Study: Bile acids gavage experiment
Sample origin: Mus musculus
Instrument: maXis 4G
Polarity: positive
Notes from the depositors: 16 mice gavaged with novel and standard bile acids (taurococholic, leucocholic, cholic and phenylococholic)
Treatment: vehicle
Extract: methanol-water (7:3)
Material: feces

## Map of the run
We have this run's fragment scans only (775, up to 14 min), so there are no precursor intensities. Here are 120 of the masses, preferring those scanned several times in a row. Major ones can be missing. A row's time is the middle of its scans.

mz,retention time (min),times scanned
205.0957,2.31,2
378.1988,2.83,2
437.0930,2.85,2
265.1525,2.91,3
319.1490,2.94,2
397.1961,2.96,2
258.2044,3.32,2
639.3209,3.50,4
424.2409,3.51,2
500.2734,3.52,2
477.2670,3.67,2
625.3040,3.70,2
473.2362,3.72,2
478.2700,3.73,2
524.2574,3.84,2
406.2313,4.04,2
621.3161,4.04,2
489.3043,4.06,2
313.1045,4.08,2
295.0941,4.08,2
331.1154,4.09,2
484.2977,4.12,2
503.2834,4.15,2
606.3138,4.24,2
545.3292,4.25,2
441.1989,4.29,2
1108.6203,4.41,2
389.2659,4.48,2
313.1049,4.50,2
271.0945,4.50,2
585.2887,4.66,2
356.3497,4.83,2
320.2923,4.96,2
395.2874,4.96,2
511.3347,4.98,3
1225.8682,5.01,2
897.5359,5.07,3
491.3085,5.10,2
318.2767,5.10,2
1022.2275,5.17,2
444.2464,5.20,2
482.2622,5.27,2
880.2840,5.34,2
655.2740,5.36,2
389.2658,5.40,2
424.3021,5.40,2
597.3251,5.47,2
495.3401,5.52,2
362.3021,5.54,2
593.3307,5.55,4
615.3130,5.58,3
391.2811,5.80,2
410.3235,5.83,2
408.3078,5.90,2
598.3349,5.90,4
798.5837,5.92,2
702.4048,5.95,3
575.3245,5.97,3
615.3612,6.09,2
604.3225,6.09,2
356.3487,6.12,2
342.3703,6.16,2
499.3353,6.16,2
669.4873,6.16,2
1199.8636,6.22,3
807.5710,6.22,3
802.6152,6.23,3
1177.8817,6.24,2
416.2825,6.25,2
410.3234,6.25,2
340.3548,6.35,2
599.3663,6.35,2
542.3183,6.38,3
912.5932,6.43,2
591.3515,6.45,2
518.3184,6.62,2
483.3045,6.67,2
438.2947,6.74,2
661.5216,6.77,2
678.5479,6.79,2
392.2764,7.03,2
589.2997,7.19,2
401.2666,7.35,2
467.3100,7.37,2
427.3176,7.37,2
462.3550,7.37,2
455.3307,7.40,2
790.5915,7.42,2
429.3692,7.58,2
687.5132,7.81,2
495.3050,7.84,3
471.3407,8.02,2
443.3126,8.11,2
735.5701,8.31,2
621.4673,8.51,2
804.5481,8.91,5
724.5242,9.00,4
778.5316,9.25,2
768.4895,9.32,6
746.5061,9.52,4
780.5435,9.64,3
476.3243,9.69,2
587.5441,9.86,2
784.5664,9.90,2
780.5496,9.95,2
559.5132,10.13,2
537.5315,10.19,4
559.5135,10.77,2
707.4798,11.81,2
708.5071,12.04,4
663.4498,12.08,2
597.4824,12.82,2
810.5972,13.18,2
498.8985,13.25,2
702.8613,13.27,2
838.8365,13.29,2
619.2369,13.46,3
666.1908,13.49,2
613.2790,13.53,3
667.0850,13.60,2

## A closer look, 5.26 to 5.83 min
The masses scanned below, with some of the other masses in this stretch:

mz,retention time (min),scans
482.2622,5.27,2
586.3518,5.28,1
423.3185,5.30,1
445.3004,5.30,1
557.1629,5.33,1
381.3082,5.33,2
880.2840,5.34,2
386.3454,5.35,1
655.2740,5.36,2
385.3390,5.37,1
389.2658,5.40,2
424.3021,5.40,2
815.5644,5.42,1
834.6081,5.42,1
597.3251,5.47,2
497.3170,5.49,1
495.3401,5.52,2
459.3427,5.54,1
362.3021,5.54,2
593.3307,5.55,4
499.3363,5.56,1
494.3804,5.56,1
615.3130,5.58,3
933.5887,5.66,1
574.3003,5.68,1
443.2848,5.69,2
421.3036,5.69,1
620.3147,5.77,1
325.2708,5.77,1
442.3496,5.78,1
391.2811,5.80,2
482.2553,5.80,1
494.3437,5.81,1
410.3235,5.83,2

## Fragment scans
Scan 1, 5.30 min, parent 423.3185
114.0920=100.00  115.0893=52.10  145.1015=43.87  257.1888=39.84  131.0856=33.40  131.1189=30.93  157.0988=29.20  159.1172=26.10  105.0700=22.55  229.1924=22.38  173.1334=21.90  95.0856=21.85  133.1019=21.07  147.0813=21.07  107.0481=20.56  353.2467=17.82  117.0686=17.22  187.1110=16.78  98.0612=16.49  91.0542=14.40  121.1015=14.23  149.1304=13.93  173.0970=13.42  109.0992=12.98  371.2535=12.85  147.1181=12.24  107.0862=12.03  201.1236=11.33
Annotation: Low-mass fragments fit 173.1334 C13H17+, 159.1172 C12H15+, 145.1015 C11H13+, 133.1019 C10H13+, 131.1189 C6H15N2O+, 131.0856 C10H11+, 121.1015 C9H13+, 114.0920 C6H12NO+, 107.0862 C8H11+, 105.0700 C8H9+, 98.0612 C5H8NO+, 95.0856 C7H11+, 91.0542 C7H7+. Formula: undetermined. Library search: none.

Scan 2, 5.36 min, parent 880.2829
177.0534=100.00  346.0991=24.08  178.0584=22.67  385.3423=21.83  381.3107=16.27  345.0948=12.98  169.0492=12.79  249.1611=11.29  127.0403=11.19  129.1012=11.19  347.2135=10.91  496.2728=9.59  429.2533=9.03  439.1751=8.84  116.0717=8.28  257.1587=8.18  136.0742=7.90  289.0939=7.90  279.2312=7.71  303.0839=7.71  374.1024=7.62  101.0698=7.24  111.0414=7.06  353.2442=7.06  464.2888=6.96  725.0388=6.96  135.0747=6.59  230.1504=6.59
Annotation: Ion formula probably C40H50NO21+. A better scan would help confirm this.

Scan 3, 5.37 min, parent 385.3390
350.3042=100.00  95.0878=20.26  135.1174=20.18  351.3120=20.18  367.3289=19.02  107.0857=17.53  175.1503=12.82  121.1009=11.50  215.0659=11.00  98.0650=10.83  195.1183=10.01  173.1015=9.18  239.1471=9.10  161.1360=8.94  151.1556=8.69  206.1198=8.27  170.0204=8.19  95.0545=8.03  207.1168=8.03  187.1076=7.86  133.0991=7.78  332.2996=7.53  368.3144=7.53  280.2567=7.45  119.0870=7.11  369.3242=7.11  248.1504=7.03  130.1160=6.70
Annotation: Ion formula probably C22H45N2O3+. Confidence 0.63.
Fragment ions: m/z 107.0857 C8H11+; m/z 121.1009 C9H13+; m/z 135.1174 C10H15+; m/z 187.1076 C8H15N2O3+; m/z 350.3042 C22H40NO2+ (H2O + NH3 lost); m/z 368.3144 C22H42NO3+ (NH3 lost)

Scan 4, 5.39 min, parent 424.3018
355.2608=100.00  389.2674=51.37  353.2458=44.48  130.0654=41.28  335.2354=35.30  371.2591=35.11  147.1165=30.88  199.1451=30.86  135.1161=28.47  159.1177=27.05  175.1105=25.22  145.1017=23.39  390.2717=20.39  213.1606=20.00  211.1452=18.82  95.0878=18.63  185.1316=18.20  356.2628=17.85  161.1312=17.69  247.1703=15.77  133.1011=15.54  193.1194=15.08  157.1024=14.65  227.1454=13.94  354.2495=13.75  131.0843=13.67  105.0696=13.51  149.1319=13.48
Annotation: The ion is C24H42NO5+. Confidence 1.00. Likely class: Steroids and steroid derivatives.
Fragment ions: m/z 105.0696 C8H9+; m/z 133.1011 C10H13+; m/z 135.1161 C10H15+; m/z 145.1017 C11H13+; m/z 147.1165 C11H15+; m/z 149.1319 C11H17+; m/z 159.1177 C12H15+; m/z 185.1316 C14H17+; m/z 247.1703 C16H23O2+; m/z 335.2354 C24H31O+; m/z 353.2458 C24H33O2+; m/z 371.2591 C24H35O3+ (2 H2O + NH3 lost); m/z 389.2674 C24H37O4+ (H2O + NH3 lost)

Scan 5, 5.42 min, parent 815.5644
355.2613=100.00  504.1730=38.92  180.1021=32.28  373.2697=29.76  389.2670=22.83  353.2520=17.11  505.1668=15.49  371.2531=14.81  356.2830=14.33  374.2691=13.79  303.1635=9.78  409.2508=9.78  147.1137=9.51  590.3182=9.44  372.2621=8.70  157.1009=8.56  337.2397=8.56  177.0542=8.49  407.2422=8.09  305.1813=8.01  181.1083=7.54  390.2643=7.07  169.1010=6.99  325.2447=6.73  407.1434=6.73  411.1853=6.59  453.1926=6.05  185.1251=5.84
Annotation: Low-mass fragments fit 169.1010 C13H13+, 157.1009 C12H13+. Formula: undetermined. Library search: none.

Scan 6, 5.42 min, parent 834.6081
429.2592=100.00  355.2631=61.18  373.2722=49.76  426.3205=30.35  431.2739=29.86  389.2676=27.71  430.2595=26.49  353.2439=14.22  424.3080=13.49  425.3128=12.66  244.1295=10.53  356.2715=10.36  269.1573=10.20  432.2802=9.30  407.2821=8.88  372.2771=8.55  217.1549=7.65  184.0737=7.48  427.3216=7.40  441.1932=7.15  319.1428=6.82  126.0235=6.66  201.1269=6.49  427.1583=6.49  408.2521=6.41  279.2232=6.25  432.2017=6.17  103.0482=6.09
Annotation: Ion formula probably C48H84NO10+. Another ion of the same compound would help confirm this. Confidence 0.56.
Fragment ions: m/z 201.1269 C14H17O+; m/z 355.2631 C24H35O2+; m/z 356.2715 C24H36O2+•; m/z 372.2771 C20H38NO5+; m/z 373.2722 C24H37O3+; m/z 389.2676 C24H37O4+; m/z 408.2521 C26H34NO3+; m/z 424.3080 C24H42NO5+; m/z 425.3128 C21H45O8+; m/z 426.3205 C24H44NO5+; m/z 427.1583 C20H27O10+; m/z 429.2592 C33H33+; m/z 430.2595 C25H36NO5+; m/z 431.2739 C33H35+; m/z 432.2017 C23H30NO7+

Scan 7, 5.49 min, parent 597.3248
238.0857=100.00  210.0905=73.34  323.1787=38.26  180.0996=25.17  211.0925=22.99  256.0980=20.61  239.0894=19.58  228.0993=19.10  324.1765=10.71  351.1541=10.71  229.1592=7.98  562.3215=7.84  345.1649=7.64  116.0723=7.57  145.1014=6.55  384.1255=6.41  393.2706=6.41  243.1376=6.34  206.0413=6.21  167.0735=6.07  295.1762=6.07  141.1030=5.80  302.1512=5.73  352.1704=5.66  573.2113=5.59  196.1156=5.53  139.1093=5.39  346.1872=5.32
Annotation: Low-mass fragments fit 145.1014 C11H13+, 141.1030 C7H13N2O+. Formula: undetermined. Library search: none.

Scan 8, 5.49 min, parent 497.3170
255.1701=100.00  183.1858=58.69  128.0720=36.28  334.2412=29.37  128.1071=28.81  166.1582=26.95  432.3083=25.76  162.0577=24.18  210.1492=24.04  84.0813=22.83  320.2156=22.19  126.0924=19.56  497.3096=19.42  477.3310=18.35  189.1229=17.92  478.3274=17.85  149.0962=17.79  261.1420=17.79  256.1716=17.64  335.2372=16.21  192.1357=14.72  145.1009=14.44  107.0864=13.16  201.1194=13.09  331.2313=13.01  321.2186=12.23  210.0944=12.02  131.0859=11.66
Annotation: Low-mass fragments fit 145.1009 C11H13+, 131.0859 C10H11+, 126.0924 C7H12NO+, 107.0864 C8H11+, 84.0813 C5H10N+. Possible markers: 84.0813 (lysine or pipecolate immonium). Formula: undetermined. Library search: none.

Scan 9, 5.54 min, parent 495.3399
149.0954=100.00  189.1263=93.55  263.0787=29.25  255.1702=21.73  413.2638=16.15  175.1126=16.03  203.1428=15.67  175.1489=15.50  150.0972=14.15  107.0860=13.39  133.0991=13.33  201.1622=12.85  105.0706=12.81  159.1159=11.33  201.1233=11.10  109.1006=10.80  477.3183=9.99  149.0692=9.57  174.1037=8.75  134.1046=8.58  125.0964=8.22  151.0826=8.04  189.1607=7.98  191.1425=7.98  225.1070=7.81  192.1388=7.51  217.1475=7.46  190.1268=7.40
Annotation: Ion formula probably C27H47N2O6+. A better scan would help confirm this. Confidence 0.81.
Fragment ions: m/z 105.0706 C8H9+; m/z 107.0860 C8H11+; m/z 109.1006 C8H13+; m/z 125.0964 C8H13O+; m/z 149.0954 C10H13O+; m/z 159.1159 C12H15+; m/z 175.1126 C12H15O+; m/z 175.1489 C13H19+; m/z 189.1263 C13H17O+; m/z 189.1607 C9H21N2O2+; m/z 191.1425 C13H19O+; m/z 192.1388 C12H18NO+; m/z 201.1233 C9H17N2O3+; m/z 203.1428 C14H19O+; m/z 225.1070 C7H17N2O6+; m/z 255.1702 C13H23N2O3+; m/z 263.0787 C13H13NO5+•; m/z 413.2638 C21H37N2O6+ (C6H10 lost)

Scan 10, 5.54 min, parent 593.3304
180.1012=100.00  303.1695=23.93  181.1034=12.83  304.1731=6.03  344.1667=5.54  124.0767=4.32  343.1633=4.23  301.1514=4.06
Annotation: [M+H]+ of C33H44N4O6; best candidate, uncertain: Urobilinogen, CCC1=C(C)C(Cc2[nH]c(Cc3[nH]c(CC4NC(=O)C(C)=C4CC)c(C)c3CCC(=O)O)c(CCC(=O)O)c2C)NC1=O. Confidence 0.64.
Fragment ions: m/z 124.0767 C7H10NO+; m/z 180.1012 C10H14NO2+; m/z 301.1514 C12H21N4O5+; m/z 303.1695 C17H23N2O3+; m/z 344.1667 C23H22NO2+
Possible structures for C33H44N4O6 [M+H]+ (probability): Urobilinogen, CCC1=C(C)C(Cc2[nH]c(Cc3[nH]c(CC4NC(=O)C(C)=C4CC)c(C)c3CCC(=O)O)c(CCC(=O)O)c2C)NC1=O, p=64%; CCC1=C(C)C(Cc2[nH]c(Cc3[nH]c(CC4NC(=O)C(CC)=C4C)c(C)c3CCC(=O)O)c(CCC(=O)O)c2C)NC1=O, p=6%; something else, p=30%

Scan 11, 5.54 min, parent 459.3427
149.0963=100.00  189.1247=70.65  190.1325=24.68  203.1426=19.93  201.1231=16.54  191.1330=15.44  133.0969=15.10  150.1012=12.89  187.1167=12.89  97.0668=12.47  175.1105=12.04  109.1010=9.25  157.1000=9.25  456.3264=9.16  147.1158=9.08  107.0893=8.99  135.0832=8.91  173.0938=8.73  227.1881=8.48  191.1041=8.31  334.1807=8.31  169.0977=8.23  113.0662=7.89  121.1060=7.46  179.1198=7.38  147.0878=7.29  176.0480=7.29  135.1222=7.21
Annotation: Ion formula probably C29H47O4+. Much of the strong signal is not assigned to this ion.

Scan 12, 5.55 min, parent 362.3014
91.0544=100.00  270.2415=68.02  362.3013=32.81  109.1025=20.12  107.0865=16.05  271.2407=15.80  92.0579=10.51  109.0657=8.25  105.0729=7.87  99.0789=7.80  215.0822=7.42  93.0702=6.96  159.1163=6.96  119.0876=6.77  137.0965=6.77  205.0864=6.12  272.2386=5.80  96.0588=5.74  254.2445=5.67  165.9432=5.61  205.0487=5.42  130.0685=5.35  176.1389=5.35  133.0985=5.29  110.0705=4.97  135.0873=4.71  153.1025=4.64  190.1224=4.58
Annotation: Ion formula probably C23H40NO2+. Confidence 0.52.
Fragment ions: m/z 91.0544 C7H7+; m/z 93.0702 C7H9+; m/z 107.0865 C8H11+; m/z 109.0657 C7H9O+; m/z 137.0965 C9H13O+; m/z 159.1163 C12H15+; m/z 190.1224 C12H16NO+; m/z 270.2415 C16H32NO2+ (C7H8 lost); m/z 271.2407 C20H31+ (C3H9NO2 lost); m/z 272.2386 C19H30N+ (C4H10O2 lost); m/z 362.3013 C23H40NO2+ (precursor)

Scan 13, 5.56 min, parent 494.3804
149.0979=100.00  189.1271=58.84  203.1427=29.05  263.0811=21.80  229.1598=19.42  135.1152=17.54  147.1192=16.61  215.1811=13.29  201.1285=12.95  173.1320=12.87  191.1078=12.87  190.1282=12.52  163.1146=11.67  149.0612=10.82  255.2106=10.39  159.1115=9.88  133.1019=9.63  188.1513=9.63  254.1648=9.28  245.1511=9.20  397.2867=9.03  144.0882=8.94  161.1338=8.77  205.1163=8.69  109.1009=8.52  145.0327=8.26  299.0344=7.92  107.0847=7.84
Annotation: Low-mass fragments fit 173.1320 C13H17+, 133.1019 C10H13+, 109.1009 C8H13+. Formula: undetermined. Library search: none.

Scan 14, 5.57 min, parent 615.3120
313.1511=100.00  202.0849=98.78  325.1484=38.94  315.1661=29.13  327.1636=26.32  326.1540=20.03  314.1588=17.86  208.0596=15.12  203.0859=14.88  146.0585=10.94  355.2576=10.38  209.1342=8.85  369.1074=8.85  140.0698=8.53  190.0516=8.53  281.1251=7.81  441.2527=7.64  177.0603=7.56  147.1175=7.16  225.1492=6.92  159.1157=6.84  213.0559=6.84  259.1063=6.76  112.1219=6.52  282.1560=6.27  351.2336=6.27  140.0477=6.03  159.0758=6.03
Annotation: Elutes with scan 10, and together they fit one molecule, C33H44N4O6, as [M+H]+ there and [M+Na]+ here. [M+Na]+ of C33H44N4O6; best candidate, uncertain: Urobilinogen, CCC1=C(C)C(Cc2[nH]c(Cc3[nH]c(CC4NC(=O)C(C)=C4CC)c(C)c3CCC(=O)O)c(CCC(=O)O)c2C)NC1=O. Confidence 0.51. Likely class: Tetrapyrroles and derivatives.
Fragment ions: m/z 140.0477 C8H7NNa+; m/z 140.0698 C7H10NO2+; m/z 146.0585 C7H9NNaO+; m/z 147.1175 C11H15+; m/z 159.0758 C6H11N2O3+; m/z 208.0596 C10H10NO4+; m/z 213.0559 C13H9O3+; m/z 225.1492 C13H21O3+; m/z 325.1484 C12H22N4NaO5+; m/z 326.1540 C23H20NO+; m/z 327.1636 C12H24N4NaO5+; m/z 351.2336 C24H31O2+
Possible structures for C33H44N4O6 [M+Na]+ (probability): Urobilinogen, CCC1=C(C)C(Cc2[nH]c(Cc3[nH]c(CC4NC(=O)C(C)=C4CC)c(C)c3CCC(=O)O)c(CCC(=O)O)c2C)NC1=O, p=51%; CCC1=C(C)C(Cc2[nH]c(Cc3[nH]c(CC4NC(=O)C(CC)=C4C)c(C)c3CCC(=O)O)c(CCC(=O)O)c2C)NC1=O, p=16%; something else, p=33%

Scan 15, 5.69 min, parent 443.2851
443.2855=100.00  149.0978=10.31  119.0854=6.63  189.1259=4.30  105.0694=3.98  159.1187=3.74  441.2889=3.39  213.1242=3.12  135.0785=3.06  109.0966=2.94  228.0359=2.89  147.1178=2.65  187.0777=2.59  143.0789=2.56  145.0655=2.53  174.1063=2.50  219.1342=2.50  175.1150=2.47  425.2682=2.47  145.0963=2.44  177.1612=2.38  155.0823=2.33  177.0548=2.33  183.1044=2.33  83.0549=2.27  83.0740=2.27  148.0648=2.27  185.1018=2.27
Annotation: Low-mass fragments fit 147.1178 C11H15+, 145.0963 C6H13N2O2+, 119.0854 C9H11+, 105.0694 C8H9+. Formula: undetermined. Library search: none.

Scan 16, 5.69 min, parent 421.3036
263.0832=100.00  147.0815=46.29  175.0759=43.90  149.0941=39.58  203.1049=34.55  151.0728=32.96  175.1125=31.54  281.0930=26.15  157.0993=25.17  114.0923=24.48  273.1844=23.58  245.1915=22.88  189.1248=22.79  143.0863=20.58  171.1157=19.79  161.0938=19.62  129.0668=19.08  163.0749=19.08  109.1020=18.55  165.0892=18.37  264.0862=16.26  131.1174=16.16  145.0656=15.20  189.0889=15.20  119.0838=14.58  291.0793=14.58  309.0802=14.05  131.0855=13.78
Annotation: Low-mass fragments fit 143.0863 C11H11+, 131.0855 C10H11+, 114.0923 C6H12NO+, 109.1020 C8H13+. Formula: undetermined. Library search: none.

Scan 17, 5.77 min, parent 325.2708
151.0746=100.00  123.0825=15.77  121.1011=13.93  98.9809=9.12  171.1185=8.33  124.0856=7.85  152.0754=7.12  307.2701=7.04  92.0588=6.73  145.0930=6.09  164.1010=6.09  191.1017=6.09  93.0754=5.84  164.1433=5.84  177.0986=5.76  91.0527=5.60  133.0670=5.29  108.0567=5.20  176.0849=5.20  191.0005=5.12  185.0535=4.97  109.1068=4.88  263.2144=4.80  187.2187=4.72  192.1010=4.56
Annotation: Ion formula probably C20H37O3+. The call may need more than this one scan. Confidence 0.66.
Fragment ions: m/z 121.1011 C9H13+; m/z 151.0746 C9H11O2+

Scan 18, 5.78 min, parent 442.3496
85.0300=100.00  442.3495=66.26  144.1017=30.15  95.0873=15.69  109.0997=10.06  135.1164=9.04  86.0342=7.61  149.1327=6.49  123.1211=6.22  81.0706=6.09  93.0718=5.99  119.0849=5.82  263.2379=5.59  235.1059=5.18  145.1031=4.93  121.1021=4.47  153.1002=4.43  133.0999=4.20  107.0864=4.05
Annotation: Ion formula probably C25H48NO5+. A better scan would help confirm this. Much of the strong signal is not assigned to this ion.

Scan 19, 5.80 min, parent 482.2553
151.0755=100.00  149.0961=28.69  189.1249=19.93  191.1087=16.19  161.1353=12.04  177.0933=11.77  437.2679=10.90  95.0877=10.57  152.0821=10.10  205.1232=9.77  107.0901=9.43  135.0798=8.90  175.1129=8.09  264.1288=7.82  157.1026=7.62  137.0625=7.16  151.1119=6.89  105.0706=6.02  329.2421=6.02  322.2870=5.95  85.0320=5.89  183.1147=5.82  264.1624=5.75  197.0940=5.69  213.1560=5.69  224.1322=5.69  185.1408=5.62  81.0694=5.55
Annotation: Low-mass fragments fit 105.0706 C8H9+, 81.0694 C6H9+. Formula: undetermined. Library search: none.

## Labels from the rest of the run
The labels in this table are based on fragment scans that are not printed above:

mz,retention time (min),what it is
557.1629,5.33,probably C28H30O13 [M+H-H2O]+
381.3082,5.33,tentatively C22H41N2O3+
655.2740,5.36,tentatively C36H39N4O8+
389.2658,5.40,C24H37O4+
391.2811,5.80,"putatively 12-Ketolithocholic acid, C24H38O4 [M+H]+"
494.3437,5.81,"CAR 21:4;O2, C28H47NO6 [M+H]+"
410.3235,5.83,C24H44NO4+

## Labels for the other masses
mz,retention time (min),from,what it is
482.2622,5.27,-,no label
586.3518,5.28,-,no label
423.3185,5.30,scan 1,no label
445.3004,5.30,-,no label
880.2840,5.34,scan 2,tentatively C40H50NO21+
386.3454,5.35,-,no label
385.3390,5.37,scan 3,tentatively C22H45N2O3+
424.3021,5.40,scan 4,C24H42NO5+
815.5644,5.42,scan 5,no label
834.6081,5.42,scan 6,tentatively C48H84NO10+
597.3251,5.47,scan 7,no label
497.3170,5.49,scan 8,no label
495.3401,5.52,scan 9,tentatively C27H47N2O6+
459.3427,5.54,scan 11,tentatively C29H47O4+ (the spectrum may be mixed)
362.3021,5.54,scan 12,tentatively C23H40NO2+
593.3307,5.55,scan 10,"tentatively Urobilinogen, C33H44N4O6 [M+H]+"
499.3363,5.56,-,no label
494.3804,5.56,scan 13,no label
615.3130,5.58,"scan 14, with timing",probably [M+Na]+ of the molecule that gives 593.3307 (tentatively Urobilinogen)
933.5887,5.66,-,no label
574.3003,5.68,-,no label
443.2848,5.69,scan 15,no label
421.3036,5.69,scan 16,no label
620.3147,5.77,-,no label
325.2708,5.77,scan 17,tentatively C20H37O3+
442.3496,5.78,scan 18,tentatively C25H48NO5+ (the spectrum may be mixed)
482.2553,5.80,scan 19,no label

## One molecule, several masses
- At 5.55 min, 2 masses probably come from one molecule, tentatively Urobilinogen (C33H44N4O6): 593.3307 [M+H]+ and 615.3130 [M+Na]+.